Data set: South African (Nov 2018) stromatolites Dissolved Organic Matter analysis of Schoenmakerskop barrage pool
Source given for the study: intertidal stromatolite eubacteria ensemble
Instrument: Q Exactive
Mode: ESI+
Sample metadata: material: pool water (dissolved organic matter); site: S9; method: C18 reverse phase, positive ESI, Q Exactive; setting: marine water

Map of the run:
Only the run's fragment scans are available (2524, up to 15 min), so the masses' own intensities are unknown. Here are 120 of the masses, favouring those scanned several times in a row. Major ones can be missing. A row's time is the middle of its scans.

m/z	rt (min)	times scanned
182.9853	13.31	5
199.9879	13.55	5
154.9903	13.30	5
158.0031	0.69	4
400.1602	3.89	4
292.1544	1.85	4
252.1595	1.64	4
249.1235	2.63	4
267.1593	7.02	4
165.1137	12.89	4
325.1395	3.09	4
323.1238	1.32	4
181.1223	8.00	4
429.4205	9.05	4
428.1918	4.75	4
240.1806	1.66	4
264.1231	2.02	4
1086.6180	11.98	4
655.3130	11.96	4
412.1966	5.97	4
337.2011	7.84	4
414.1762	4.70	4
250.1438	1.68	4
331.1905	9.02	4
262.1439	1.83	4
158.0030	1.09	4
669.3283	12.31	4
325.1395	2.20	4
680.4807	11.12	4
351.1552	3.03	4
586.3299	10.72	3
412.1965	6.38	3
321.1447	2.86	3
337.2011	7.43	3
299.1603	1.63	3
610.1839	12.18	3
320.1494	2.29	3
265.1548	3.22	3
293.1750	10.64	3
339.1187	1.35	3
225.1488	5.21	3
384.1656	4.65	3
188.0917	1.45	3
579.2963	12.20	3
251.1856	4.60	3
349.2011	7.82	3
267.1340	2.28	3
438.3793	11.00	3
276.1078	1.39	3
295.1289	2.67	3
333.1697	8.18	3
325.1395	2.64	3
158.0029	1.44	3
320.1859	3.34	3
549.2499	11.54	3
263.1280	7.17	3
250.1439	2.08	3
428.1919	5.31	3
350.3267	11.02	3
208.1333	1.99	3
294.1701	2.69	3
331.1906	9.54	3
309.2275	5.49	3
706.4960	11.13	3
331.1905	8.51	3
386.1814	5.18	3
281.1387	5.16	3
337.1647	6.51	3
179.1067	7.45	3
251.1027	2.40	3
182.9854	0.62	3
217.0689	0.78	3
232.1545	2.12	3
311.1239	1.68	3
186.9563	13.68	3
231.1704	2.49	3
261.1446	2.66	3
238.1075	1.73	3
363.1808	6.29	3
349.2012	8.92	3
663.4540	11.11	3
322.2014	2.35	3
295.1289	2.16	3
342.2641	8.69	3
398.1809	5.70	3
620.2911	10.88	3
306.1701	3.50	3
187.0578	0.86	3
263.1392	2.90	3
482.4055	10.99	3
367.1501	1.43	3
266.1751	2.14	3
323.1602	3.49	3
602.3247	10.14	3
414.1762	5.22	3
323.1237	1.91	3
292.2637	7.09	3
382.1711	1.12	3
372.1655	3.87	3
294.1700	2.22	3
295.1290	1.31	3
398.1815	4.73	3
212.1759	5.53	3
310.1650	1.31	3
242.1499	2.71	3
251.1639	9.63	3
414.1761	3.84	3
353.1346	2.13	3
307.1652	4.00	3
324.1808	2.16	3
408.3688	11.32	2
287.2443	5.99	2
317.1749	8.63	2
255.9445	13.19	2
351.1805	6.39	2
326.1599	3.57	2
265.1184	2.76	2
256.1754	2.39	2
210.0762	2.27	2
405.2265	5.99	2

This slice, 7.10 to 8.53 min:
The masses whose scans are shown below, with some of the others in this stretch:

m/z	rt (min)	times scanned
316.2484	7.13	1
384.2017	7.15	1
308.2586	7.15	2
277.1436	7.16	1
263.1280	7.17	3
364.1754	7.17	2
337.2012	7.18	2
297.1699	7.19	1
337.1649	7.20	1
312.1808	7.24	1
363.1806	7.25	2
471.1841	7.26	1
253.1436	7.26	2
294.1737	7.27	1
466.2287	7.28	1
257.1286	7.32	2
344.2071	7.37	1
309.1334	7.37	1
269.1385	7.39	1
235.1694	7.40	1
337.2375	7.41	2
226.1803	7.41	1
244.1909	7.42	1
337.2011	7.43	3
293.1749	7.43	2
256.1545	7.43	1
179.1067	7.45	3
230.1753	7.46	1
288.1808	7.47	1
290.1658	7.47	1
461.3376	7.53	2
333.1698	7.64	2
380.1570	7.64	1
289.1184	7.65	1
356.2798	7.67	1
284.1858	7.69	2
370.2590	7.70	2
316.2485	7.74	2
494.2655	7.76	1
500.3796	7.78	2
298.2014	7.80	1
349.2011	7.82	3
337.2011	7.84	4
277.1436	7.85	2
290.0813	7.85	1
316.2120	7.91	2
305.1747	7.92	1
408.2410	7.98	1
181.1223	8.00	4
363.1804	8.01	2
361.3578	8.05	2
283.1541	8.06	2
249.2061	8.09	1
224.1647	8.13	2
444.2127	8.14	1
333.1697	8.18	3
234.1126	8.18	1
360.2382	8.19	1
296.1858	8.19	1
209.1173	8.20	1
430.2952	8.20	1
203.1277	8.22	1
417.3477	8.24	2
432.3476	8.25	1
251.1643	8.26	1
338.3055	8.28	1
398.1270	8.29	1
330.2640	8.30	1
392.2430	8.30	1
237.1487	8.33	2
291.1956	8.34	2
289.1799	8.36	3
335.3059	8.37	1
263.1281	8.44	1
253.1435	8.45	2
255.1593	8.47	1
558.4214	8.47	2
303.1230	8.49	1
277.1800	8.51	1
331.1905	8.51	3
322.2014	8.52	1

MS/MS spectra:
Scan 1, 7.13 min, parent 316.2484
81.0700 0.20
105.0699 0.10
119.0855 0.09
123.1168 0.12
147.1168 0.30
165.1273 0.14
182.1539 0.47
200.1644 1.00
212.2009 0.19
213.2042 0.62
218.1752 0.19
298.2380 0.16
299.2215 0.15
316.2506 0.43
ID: Ion formula C17H34NO4+; adduct and structure open.
Peaks:
- 316.2506 C17H34NO4+ precursor
- 299.2215 C17H31O4+ loss of NH3
- 298.2380 C17H32NO3+ loss of H2O
- 218.1752 C11H24NO3+ loss of C6H10O
- 212.2009 C13H26NO+
- 200.1644 C11H22NO2+
- 182.1539 C11H20NO+
- 165.1273 C11H17O+
- 147.1168 C11H15+
- 123.1168 C9H15+
- 119.0855 C9H11+
- 105.0699 C8H9+
- 81.0700 C6H9+

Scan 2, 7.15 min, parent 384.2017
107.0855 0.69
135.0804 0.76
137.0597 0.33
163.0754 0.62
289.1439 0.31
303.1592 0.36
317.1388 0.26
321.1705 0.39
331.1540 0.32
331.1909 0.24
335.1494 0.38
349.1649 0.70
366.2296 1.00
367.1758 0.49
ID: Ion formula probably C19H30NO7+.
Peaks:
- 367.1758 C19H27O7+ loss of NH3
- 349.1649 C19H25O6+ loss of H2O + NH3
- 335.1494 C18H23O6+
- 331.1540 C19H23O5+ loss of 2 H2O + NH3
- 321.1705 C18H25O5+ loss of CH5NO2
- 317.1388 C18H21O5+
- 303.1592 C18H23O4+
- 289.1439 C17H21O4+
- 163.0754 C10H11O2+
- 137.0597 C8H9O2+
- 135.0804 C9H11O+
- 107.0855 C8H11+

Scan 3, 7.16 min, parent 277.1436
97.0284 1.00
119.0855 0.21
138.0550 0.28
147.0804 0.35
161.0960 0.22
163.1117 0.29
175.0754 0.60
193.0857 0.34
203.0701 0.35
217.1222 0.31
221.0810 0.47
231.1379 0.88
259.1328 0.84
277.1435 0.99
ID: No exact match. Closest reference: Terrecyclic Acid, C=C1C(=O)CC2C3CCC(C(=O)O)C12CC3(C)C ([M+H]+ 249.1485), shifted by +27.9949 (+CO). Ion C16H21O4+, neutral C16H20O4. Treat the relationship as a lead only.
Peaks:
- 277.1435 C16H21O4+ precursor
- 259.1328 C16H19O3+ loss of H2O
- 231.1379 C15H19O2+ loss of CH2O2
- 221.0810 C12H13O4+ loss of C4H8
- 217.1222 C14H17O2+ loss of C2H4O2
- 203.0701 C12H11O3+ loss of C4H10O
- 193.0857 C11H13O3+ loss of C5H8O
- 175.0754 C11H11O2+
- 163.1117 C11H15O+
- 161.0960 C11H13O+
- 147.0804 C10H11O+
- 119.0855 C9H11+

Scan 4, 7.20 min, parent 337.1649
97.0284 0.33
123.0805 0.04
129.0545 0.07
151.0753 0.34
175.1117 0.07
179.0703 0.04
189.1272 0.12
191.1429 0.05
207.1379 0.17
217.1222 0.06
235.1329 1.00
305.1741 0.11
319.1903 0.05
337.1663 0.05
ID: Ion formula C18H25O6+; adduct and structure open.
Peaks:
- 337.1663 C18H25O6+ precursor
- 235.1329 C14H19O3+
- 217.1222 C14H17O2+
- 207.1379 C13H19O2+
- 191.1429 C13H19O+
- 189.1272 C13H17O+
- 179.0703 C10H11O3+
- 175.1117 C12H15O+
- 151.0753 C9H11O2+
- 129.0545 C6H9O3+
- 123.0805 C8H11O+
- 97.0284 C5H5O2+

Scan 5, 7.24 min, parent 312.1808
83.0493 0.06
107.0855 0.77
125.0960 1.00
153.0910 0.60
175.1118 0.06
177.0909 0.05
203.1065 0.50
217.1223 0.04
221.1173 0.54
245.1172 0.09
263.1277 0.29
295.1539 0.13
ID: Likely formula C16H22O5 ([M+NH4]+, ion C16H26NO5+).
Peaks:
- 295.1539 C16H23O5+ loss of NH3
- 263.1277 C15H19O4+
- 245.1172 C15H17O3+
- 221.1173 C13H17O3+ loss of C3H9NO2
- 217.1223 C14H17O2+
- 203.1065 C13H15O2+
- 177.0909 C11H13O2+
- 175.1118 C12H15O+
- 153.0910 C9H13O2+
- 125.0960 C8H13O+
- 107.0855 C8H11+
- 83.0493 C5H7O+

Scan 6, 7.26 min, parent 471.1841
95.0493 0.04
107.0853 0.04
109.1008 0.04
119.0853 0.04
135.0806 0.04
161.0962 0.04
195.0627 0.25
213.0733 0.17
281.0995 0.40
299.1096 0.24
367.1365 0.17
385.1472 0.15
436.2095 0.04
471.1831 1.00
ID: Likely CC(O)CC(=O)OC(C)CC(=O)OC(C)CC(=O)OC(C)CC(=O)OC(C)CC(=O)O (C20H32O11, [M+Na]+).
Peaks:
- 471.1831 C20H32NaO11+ precursor
- 385.1472 C16H26NaO9+ loss of C4H6O2
- 367.1365 C16H24NaO8+
- 299.1096 C12H20NaO7+
- 281.0995 C12H18NaO6+
- 213.0733 C8H14NaO5+
- 195.0627 C8H12NaO4+
- 161.0962 C11H13O+
- 135.0806 C9H11O+
- 119.0853 C9H11+
- 109.1008 C8H13+
- 107.0853 C8H11+
- 95.0493 C6H7O+
Candidates for C20H32O11 [M+Na]+, with the chance of each:
- CC(O)CC(=O)OC(C)CC(=O)OC(C)CC(=O)OC(C)CC(=O)OC(C)CC(=O)O (73%)
- other (27%)

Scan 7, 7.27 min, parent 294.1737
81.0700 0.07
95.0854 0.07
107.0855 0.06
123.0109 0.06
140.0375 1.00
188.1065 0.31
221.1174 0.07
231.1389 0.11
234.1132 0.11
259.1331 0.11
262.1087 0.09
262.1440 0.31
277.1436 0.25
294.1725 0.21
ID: Likely formula C13H27NO4S ([M+H]+, ion C13H28NO4S+).

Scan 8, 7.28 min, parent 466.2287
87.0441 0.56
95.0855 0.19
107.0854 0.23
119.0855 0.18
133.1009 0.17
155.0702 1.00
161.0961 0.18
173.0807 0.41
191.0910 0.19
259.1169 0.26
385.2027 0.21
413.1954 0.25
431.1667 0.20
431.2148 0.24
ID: Comes out with scan 6, and the two masses fit one molecule, C20H32O11, as [M+Na]+ there and [M+NH4]+ here. So this ion is probably C20H36NO11+.
Peaks:
- 431.2148 C20H33NO9+•
- 259.1169 C12H19O6+
- 191.0910 C8H15O5+
- 173.0807 C8H13O4+
- 161.0961 C11H13O+
- 155.0702 C8H11O3+
- 133.1009 C10H13+
- 119.0855 C9H11+
- 107.0854 C8H11+
- 95.0855 C7H11+
- 87.0441 C4H7O2+

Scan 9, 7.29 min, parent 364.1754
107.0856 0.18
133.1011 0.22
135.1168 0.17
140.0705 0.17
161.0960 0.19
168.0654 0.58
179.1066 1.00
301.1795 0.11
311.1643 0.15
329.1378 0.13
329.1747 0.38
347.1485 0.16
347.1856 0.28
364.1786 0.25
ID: Ion formula C19H26NO6+; adduct and structure open.
Peaks:
- 364.1786 C19H26NO6+ precursor
- 347.1485 C19H23O6+ loss of NH3
- 329.1378 C19H21O5+ loss of H2O + NH3
- 179.1066 C11H15O2+
- 168.0654 C8H10NO3+
- 161.0960 C11H13O+
- 135.1168 C10H15+
- 133.1011 C10H13+
- 107.0856 C8H11+

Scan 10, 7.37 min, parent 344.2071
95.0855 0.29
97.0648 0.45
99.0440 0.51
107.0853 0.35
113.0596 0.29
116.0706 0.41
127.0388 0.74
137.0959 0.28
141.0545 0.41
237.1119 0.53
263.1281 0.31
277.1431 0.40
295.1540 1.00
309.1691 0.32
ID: Ion formula probably C17H30NO6+.
Peaks:
- 309.1691 C17H25O5+ loss of H2O + NH3
- 295.1540 C16H23O5+
- 277.1431 C16H21O4+
- 263.1281 C15H19O4+
- 141.0545 C7H9O3+
- 137.0959 C9H13O+
- 127.0388 C6H7O3+
- 116.0706 C5H10NO2+
- 113.0596 C6H9O2+
- 107.0853 C8H11+
- 99.0440 C5H7O2+
- 97.0648 C6H9O+
- 95.0855 C7H11+

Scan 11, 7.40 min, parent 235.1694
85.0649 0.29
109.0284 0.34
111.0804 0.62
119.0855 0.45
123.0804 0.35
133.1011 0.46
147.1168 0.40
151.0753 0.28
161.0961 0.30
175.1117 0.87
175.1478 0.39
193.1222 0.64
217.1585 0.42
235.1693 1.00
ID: Ion formula C15H23O2+; adduct and structure open.
Peaks:
- 235.1693 C15H23O2+ precursor
- 217.1585 C15H21O+ loss of H2O
- 193.1222 C12H17O2+ loss of C3H6
- 175.1478 C13H19+ loss of C2H4O2
- 175.1117 C12H15O+ loss of C3H8O
- 161.0961 C11H13O+ loss of C4H10O
- 151.0753 C9H11O2+ loss of C6H12
- 147.1168 C11H15+ loss of C4H8O2
- 133.1011 C10H13+
- 123.0804 C8H11O+
- 119.0855 C9H11+
- 111.0804 C7H11O+
- 109.0284 C6H5O2+
- 85.0649 C5H9O+

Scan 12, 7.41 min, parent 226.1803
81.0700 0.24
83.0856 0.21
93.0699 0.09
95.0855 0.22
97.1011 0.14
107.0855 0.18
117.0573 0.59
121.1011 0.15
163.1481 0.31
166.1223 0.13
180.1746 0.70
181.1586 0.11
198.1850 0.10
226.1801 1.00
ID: Ion formula C13H24NO2+; adduct and structure open.
Peaks:
- 226.1801 C13H24NO2+ precursor
- 198.1850 C12H24NO+ loss of CO
- 181.1586 C12H21O+ loss of CH3NO
- 180.1746 C12H22N+ loss of CH2O2
- 166.1223 C10H16NO+ loss of C3H8O
- 163.1481 C12H19+ loss of CH5NO2
- 121.1011 C9H13+
- 107.0855 C8H11+
- 97.1011 C7H13+
- 95.0855 C7H11+
- 93.0699 C7H9+
- 83.0856 C6H11+
- 81.0700 C6H9+

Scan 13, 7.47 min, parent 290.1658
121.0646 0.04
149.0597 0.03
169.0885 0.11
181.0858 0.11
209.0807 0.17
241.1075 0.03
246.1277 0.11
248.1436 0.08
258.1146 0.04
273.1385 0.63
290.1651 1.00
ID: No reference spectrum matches. Ranked ion formulas (unconfirmed): C19H20N3+, score 0.91. Top candidate: [M+H]+ of C19H19N3. Under C19H20N3+: fragment formulas: 273.1385 C19H17N2+, 248.1436 C18H18N+, 246.1277 C18H16N+. Precursor loses NH3 to 273.1385.

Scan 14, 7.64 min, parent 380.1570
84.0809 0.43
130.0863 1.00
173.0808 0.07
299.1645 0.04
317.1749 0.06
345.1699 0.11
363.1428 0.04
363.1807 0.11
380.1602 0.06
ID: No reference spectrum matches. No formula scored well. Small ions: 173.0808 C8H13O4+, 130.0863 C6H12NO2+, 84.0809 C5H10N+. Commonly read as 84.0809 (lysine or pipecolate immonium), though other structures fit.

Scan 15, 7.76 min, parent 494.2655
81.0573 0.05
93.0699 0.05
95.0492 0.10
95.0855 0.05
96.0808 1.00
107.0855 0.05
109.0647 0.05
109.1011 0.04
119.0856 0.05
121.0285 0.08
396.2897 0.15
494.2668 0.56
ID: Likely formula C31H37NO3 ([M+Na]+, ion C31H37NNaO3+). This ion alone may not settle the call.
Peaks:
- 494.2668 C31H37NNaO3+ precursor
- 121.0285 C7H5O2+
- 119.0856 C9H11+
- 109.1011 C8H13+
- 109.0647 C7H9O+
- 107.0855 C8H11+
- 96.0808 C6H10N+
- 95.0855 C7H11+
- 95.0492 C6H7O+
- 93.0699 C7H9+

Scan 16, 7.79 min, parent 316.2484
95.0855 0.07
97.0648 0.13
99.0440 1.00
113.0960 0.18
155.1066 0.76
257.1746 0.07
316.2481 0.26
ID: Likely formula C17H34NO4 ([M]+, ion C17H34NO4+).
Peaks:
- 316.2481 C17H34NO4+ precursor
- 257.1746 C14H25O4+ loss of C3H9N
- 155.1066 C9H15O2+
- 113.0960 C7H13O+
- 99.0440 C5H7O2+
- 97.0648 C6H9O+
- 95.0855 C7H11+

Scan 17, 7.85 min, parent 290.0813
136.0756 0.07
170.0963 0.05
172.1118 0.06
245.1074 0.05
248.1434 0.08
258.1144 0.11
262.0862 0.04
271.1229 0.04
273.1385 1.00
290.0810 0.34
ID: Ion formula C18H12NO3+; adduct and structure open. A better scan would help confirm this.

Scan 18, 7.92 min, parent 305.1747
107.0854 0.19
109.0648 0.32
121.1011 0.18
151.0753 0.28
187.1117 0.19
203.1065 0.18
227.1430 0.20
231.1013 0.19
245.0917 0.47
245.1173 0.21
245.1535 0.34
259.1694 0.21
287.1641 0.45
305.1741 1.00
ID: Ion formula C18H25O4+; adduct and structure open.
Peaks:
- 305.1741 C18H25O4+ precursor
- 287.1641 C18H23O3+ loss of H2O
- 259.1694 C17H23O2+ loss of CH2O2
- 245.1535 C16H21O2+ loss of C2H4O2
- 245.1173 C15H17O3+ loss of C3H8O
- 231.1013 C14H15O3+ loss of C4H10O
- 227.1430 C16H19O+ loss of C2H6O3
- 203.1065 C13H15O2+
- 187.1117 C13H15O+
- 151.0753 C9H11O2+
- 121.1011 C9H13+
- 109.0648 C7H9O+
- 107.0854 C8H11+

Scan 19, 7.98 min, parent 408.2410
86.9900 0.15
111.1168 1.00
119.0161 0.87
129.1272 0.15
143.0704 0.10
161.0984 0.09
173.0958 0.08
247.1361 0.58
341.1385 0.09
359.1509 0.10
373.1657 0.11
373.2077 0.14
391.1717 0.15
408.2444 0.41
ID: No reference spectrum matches. Ranked ion formulas (unconfirmed): C19H38NO6S+, score 0.08. Small ions: 143.0704 C7H11O3+, 129.1272 C8H17O+, 111.1168 C8H15+.

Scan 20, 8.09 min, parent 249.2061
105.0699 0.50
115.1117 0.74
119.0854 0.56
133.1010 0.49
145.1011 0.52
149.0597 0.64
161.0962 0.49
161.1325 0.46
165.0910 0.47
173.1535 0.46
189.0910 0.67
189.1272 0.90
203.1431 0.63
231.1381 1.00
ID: Ion formula probably C13H29O4+. A better scan would help confirm this.

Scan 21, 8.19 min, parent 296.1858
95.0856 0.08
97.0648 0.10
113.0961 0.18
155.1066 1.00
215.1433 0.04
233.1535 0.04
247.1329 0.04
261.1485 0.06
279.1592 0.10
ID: Likely formula C16H22O4 ([M+NH4]+, ion C16H26NO4+).
Peaks:
- 279.1592 C16H23O4+ loss of NH3
- 261.1485 C16H21O3+ loss of H2O + NH3
- 247.1329 C15H19O3+
- 233.1535 C15H21O2+ loss of CH5NO2
- 215.1433 C15H19O+
- 155.1066 C9H15O2+
- 113.0961 C7H13O+
- 97.0648 C6H9O+
- 95.0856 C7H11+

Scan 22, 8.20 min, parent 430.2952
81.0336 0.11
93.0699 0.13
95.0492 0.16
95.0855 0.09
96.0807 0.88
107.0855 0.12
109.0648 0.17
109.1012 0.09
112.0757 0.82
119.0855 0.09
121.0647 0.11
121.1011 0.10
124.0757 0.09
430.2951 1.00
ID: Ion formula C26H40NO4+; adduct and structure open.
Peaks:
- 430.2951 C26H40NO4+ precursor
- 124.0757 C7H10NO+
- 121.1011 C9H13+
- 121.0647 C8H9O+
- 119.0855 C9H11+
- 112.0757 C6H10NO+
- 109.1012 C8H13+
- 109.0648 C7H9O+
- 107.0855 C8H11+
- 96.0807 C6H10N+
- 95.0855 C7H11+
- 95.0492 C6H7O+
- 93.0699 C7H9+
- 81.0336 C5H5O+

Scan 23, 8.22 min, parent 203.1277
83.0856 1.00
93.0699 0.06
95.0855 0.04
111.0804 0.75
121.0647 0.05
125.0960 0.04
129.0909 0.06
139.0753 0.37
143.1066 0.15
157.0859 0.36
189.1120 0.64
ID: Likely formula C10H18O4 ([M+H]+, ion C10H19O4+). Likely class: Fatty Acyls.
Peaks:
- 189.1120 C9H17O4+ loss of CH2
- 157.0859 C8H13O3+ loss of C2H6O
- 143.1066 C8H15O2+ loss of C2H4O2
- 139.0753 C8H11O2+
- 129.0909 C7H13O2+ loss of C3H6O2
- 125.0960 C8H13O+ loss of C2H6O3
- 121.0647 C8H9O+
- 111.0804 C7H11O+ loss of C3H8O3
- 95.0855 C7H11+
- 93.0699 C7H9+
- 83.0856 C6H11+
Candidates for C10H18O4 [M+H]+, with the chance of each:
- 8-ethoxy-8-oxooctanoic acid, CCOC(=O)CCCCCCC(=O)O (18%)
- Dimethyl suberate, COC(=O)CCCCCCC(=O)OC (13%)
- Sebacic acid, O=C(O)CCCCCCCCC(=O)O (9%)
- COC(=O)CCCCCCCC(=O)O (8%)
- other (52%)

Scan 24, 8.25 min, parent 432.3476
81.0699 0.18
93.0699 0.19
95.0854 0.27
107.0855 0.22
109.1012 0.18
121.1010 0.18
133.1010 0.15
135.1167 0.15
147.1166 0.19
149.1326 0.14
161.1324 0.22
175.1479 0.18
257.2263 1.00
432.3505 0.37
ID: Ion formula C27H46NO3+; adduct and structure open.
Peaks:
- 432.3505 C27H46NO3+ precursor
- 257.2263 C19H29+
- 175.1479 C13H19+
- 161.1324 C12H17+
- 149.1326 C11H17+
- 147.1166 C11H15+
- 135.1167 C10H15+
- 133.1010 C10H13+
- 121.1010 C9H13+
- 109.1012 C8H13+
- 107.0855 C8H11+
- 95.0854 C7H11+
- 93.0699 C7H9+
- 81.0699 C6H9+

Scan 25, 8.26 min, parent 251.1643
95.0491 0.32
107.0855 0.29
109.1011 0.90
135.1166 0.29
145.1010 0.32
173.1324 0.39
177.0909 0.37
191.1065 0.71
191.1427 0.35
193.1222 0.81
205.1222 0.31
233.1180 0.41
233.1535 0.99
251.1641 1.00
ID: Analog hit: artemisinin | CC1CCC2C(C)C(=O)OC3OC4(C)CCC1C32OO4 | [M+H-H2O]+ | delta -13.9793 | +H2 -O. That gives C15H23O3+. The formula is firmer than the structure.
Peaks:
- 251.1641 C15H23O3+ precursor
- 233.1535 C15H21O2+ loss of H2O
- 205.1222 C13H17O2+ loss of C2H6O
- 193.1222 C12H17O2+ loss of C3H6O
- 191.1427 C13H19O+ loss of C2H4O2
- 191.1065 C12H15O2+ loss of C3H8O
- 177.0909 C11H13O2+ loss of C4H10O
- 173.1324 C13H17+ loss of C2H6O3
- 145.1010 C11H13+
- 135.1166 C10H15+
- 109.1011 C8H13+
- 107.0855 C8H11+
- 95.0491 C6H7O+

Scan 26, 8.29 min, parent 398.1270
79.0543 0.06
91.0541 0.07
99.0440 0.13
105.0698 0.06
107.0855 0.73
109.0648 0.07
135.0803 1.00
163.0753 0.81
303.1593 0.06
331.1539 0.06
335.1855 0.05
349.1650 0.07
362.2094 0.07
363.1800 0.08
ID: Ion formula probably C21H21ClN3O3+.
Peaks:
- 163.0753 C10H11O2+
- 135.0803 C9H11O+
- 109.0648 C7H9O+
- 107.0855 C8H11+
- 105.0698 C8H9+
- 99.0440 C5H7O2+
- 91.0541 C7H7+
- 79.0543 C6H7+

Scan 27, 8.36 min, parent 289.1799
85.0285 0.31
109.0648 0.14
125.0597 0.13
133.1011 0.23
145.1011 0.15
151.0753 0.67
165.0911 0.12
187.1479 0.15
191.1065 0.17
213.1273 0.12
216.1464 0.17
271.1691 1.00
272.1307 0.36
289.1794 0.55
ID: Ion formula C18H25O3+; adduct and structure open.
Peaks:
- 289.1794 C18H25O3+ precursor
- 271.1691 C18H23O2+ loss of H2O
- 213.1273 C15H17O+ loss of C3H8O2
- 191.1065 C12H15O2+ loss of C6H10O
- 187.1479 C14H19+
- 165.0911 C10H13O2+
- 151.0753 C9H11O2+
- 145.1011 C11H13+
- 133.1011 C10H13+
- 125.0597 C7H9O2+
- 109.0648 C7H9O+
- 85.0285 C4H5O2+

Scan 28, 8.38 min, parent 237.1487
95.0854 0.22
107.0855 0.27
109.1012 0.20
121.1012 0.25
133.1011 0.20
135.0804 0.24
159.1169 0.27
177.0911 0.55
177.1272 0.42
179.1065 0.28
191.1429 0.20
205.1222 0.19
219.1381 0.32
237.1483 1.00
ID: Likely formula C14H20O3 ([M+H]+, ion C14H21O3+).
Peaks:
- 237.1483 C14H21O3+ precursor
- 219.1381 C14H19O2+ loss of H2O
- 205.1222 C13H17O2+ loss of CH4O
- 191.1429 C13H19O+ loss of CH2O2
- 179.1065 C11H15O2+ loss of C3H6O
- 177.1272 C12H17O+ loss of C2H4O2
- 177.0911 C11H13O2+ loss of C3H8O
- 159.1169 C12H15+ loss of C2H6O3
- 135.0804 C9H11O+
- 133.1011 C10H13+
- 121.1012 C9H13+
- 109.1012 C8H13+
- 107.0855 C8H11+
- 95.0854 C7H11+

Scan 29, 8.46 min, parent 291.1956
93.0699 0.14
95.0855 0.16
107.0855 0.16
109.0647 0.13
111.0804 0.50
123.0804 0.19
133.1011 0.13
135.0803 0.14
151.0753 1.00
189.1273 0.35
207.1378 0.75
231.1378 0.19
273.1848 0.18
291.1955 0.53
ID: Ion formula C18H27O3+; adduct and structure open.
Peaks:
- 291.1955 C18H27O3+ precursor
- 273.1848 C18H25O2+ loss of H2O
- 231.1378 C15H19O2+ loss of C3H8O
- 207.1378 C13H19O2+ loss of C5H8O
- 189.1273 C13H17O+
- 151.0753 C9H11O2+
- 135.0803 C9H11O+
- 133.1011 C10H13+
- 123.0804 C8H11O+
- 111.0804 C7H11O+
- 109.0647 C7H9O+
- 107.0855 C8H11+
- 95.0855 C7H11+
- 93.0699 C7H9+

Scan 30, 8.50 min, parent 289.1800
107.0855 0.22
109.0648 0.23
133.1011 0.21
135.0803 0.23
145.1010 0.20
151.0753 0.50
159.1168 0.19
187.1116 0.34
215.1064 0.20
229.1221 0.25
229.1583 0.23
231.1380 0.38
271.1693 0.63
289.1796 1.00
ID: Ion formula C18H25O3+; adduct and structure open.
Peaks:
- 289.1796 C18H25O3+ precursor
- 271.1693 C18H23O2+ loss of H2O
- 231.1380 C15H19O2+ loss of C3H6O
- 229.1583 C16H21O+ loss of C2H4O2
- 229.1221 C15H17O2+ loss of C3H8O
- 215.1064 C14H15O2+ loss of C4H10O
- 187.1116 C13H15O+
- 159.1168 C12H15+
- 151.0753 C9H11O2+
- 145.1010 C11H13+
- 135.0803 C9H11O+
- 133.1011 C10H13+
- 109.0648 C7H9O+
- 107.0855 C8H11+

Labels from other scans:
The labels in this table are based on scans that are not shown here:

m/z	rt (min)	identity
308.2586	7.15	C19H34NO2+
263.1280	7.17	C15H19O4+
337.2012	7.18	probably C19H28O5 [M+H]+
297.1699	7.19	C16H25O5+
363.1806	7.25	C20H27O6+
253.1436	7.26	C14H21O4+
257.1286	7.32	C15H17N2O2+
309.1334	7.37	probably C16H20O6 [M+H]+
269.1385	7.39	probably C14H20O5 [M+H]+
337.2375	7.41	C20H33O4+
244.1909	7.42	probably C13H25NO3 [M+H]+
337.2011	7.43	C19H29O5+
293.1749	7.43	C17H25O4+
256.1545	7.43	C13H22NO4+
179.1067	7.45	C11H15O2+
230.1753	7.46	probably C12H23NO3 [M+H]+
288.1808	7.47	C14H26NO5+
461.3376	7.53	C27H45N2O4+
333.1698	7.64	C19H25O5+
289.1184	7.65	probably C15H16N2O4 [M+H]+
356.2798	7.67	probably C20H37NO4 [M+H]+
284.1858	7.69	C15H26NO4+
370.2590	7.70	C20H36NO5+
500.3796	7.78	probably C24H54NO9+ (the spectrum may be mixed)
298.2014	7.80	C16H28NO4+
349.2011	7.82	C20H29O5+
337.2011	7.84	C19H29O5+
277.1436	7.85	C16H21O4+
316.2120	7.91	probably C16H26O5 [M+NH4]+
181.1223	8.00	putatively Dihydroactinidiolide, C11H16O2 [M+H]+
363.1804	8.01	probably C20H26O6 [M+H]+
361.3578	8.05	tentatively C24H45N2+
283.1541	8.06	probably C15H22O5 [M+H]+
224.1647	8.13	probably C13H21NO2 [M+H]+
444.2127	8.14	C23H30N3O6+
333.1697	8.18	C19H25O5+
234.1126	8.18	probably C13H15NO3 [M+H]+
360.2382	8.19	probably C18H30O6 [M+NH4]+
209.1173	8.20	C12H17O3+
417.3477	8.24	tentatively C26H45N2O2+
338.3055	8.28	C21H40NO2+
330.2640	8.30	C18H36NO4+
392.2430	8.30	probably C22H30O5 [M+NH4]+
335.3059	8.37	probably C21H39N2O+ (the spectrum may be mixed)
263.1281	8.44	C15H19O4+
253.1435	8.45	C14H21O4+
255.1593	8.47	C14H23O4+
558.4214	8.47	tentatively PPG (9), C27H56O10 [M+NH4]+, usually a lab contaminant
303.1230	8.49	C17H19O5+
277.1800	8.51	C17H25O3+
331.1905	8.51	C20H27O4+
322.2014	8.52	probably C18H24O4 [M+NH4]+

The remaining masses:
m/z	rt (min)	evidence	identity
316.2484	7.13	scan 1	C17H34NO4+
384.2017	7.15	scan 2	tentatively C19H30NO7+
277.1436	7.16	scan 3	probably C16H20O4 [M+H]+
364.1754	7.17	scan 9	C19H26NO6+
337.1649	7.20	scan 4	C18H25O6+
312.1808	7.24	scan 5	probably C16H22O5 [M+NH4]+
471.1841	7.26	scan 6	likely CC(O)CC(=O)OC(C)CC(=O)OC(C)CC(=O)OC(C)CC(=O)OC(C)CC(=O)O, C20H32O11 [M+Na]+
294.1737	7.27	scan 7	probably C13H27NO4S [M+H]+
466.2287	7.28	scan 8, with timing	probably [M+NH4]+ of the molecule that gives 471.1841 (C20H32O11)
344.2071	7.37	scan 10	tentatively C17H30NO6+
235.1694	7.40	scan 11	C15H23O2+
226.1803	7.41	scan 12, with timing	probably [M+H-H2O]+ of the molecule that gives 244.1909 (C13H25NO3)
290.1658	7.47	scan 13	unknown
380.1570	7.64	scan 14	unknown
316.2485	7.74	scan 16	probably C17H34NO4 [M]+
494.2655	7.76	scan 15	probably C31H37NO3 [M+Na]+
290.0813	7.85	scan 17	probably C18H12NO3+
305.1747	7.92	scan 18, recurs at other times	C18H25O4+ (perhaps background, or a peak's tail)
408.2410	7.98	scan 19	unknown
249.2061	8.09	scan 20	tentatively C13H29O4+
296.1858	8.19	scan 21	probably C16H22O4 [M+NH4]+
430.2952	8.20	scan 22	C26H40NO4+
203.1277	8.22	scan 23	probably C10H18O4 [M+H]+
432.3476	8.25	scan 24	C27H46NO3+
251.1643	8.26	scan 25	C15H23O3+
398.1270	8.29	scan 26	tentatively C21H21ClN3O3+
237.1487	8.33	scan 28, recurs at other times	probably C14H20O3 [M+H]+ (perhaps background, or a peak's tail)
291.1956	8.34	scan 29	C18H27O3+
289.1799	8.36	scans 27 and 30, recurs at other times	C18H25O3+ (perhaps background, or a peak's tail)

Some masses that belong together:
- At 7.26 min, 2 masses probably come from one molecule, likely CC(O)CC(=O)OC(C)CC(=O)OC(C)CC(=O)OC(C)CC(=O)OC(C)CC(=O)O (C20H32O11): 471.1841 [M+Na]+ and 466.2287 [M+NH4]+.
- At 7.42 min, 2 masses probably come from one molecule, C13H25NO3: 244.1909 [M+H]+ and 226.1803 [M+H-H2O]+.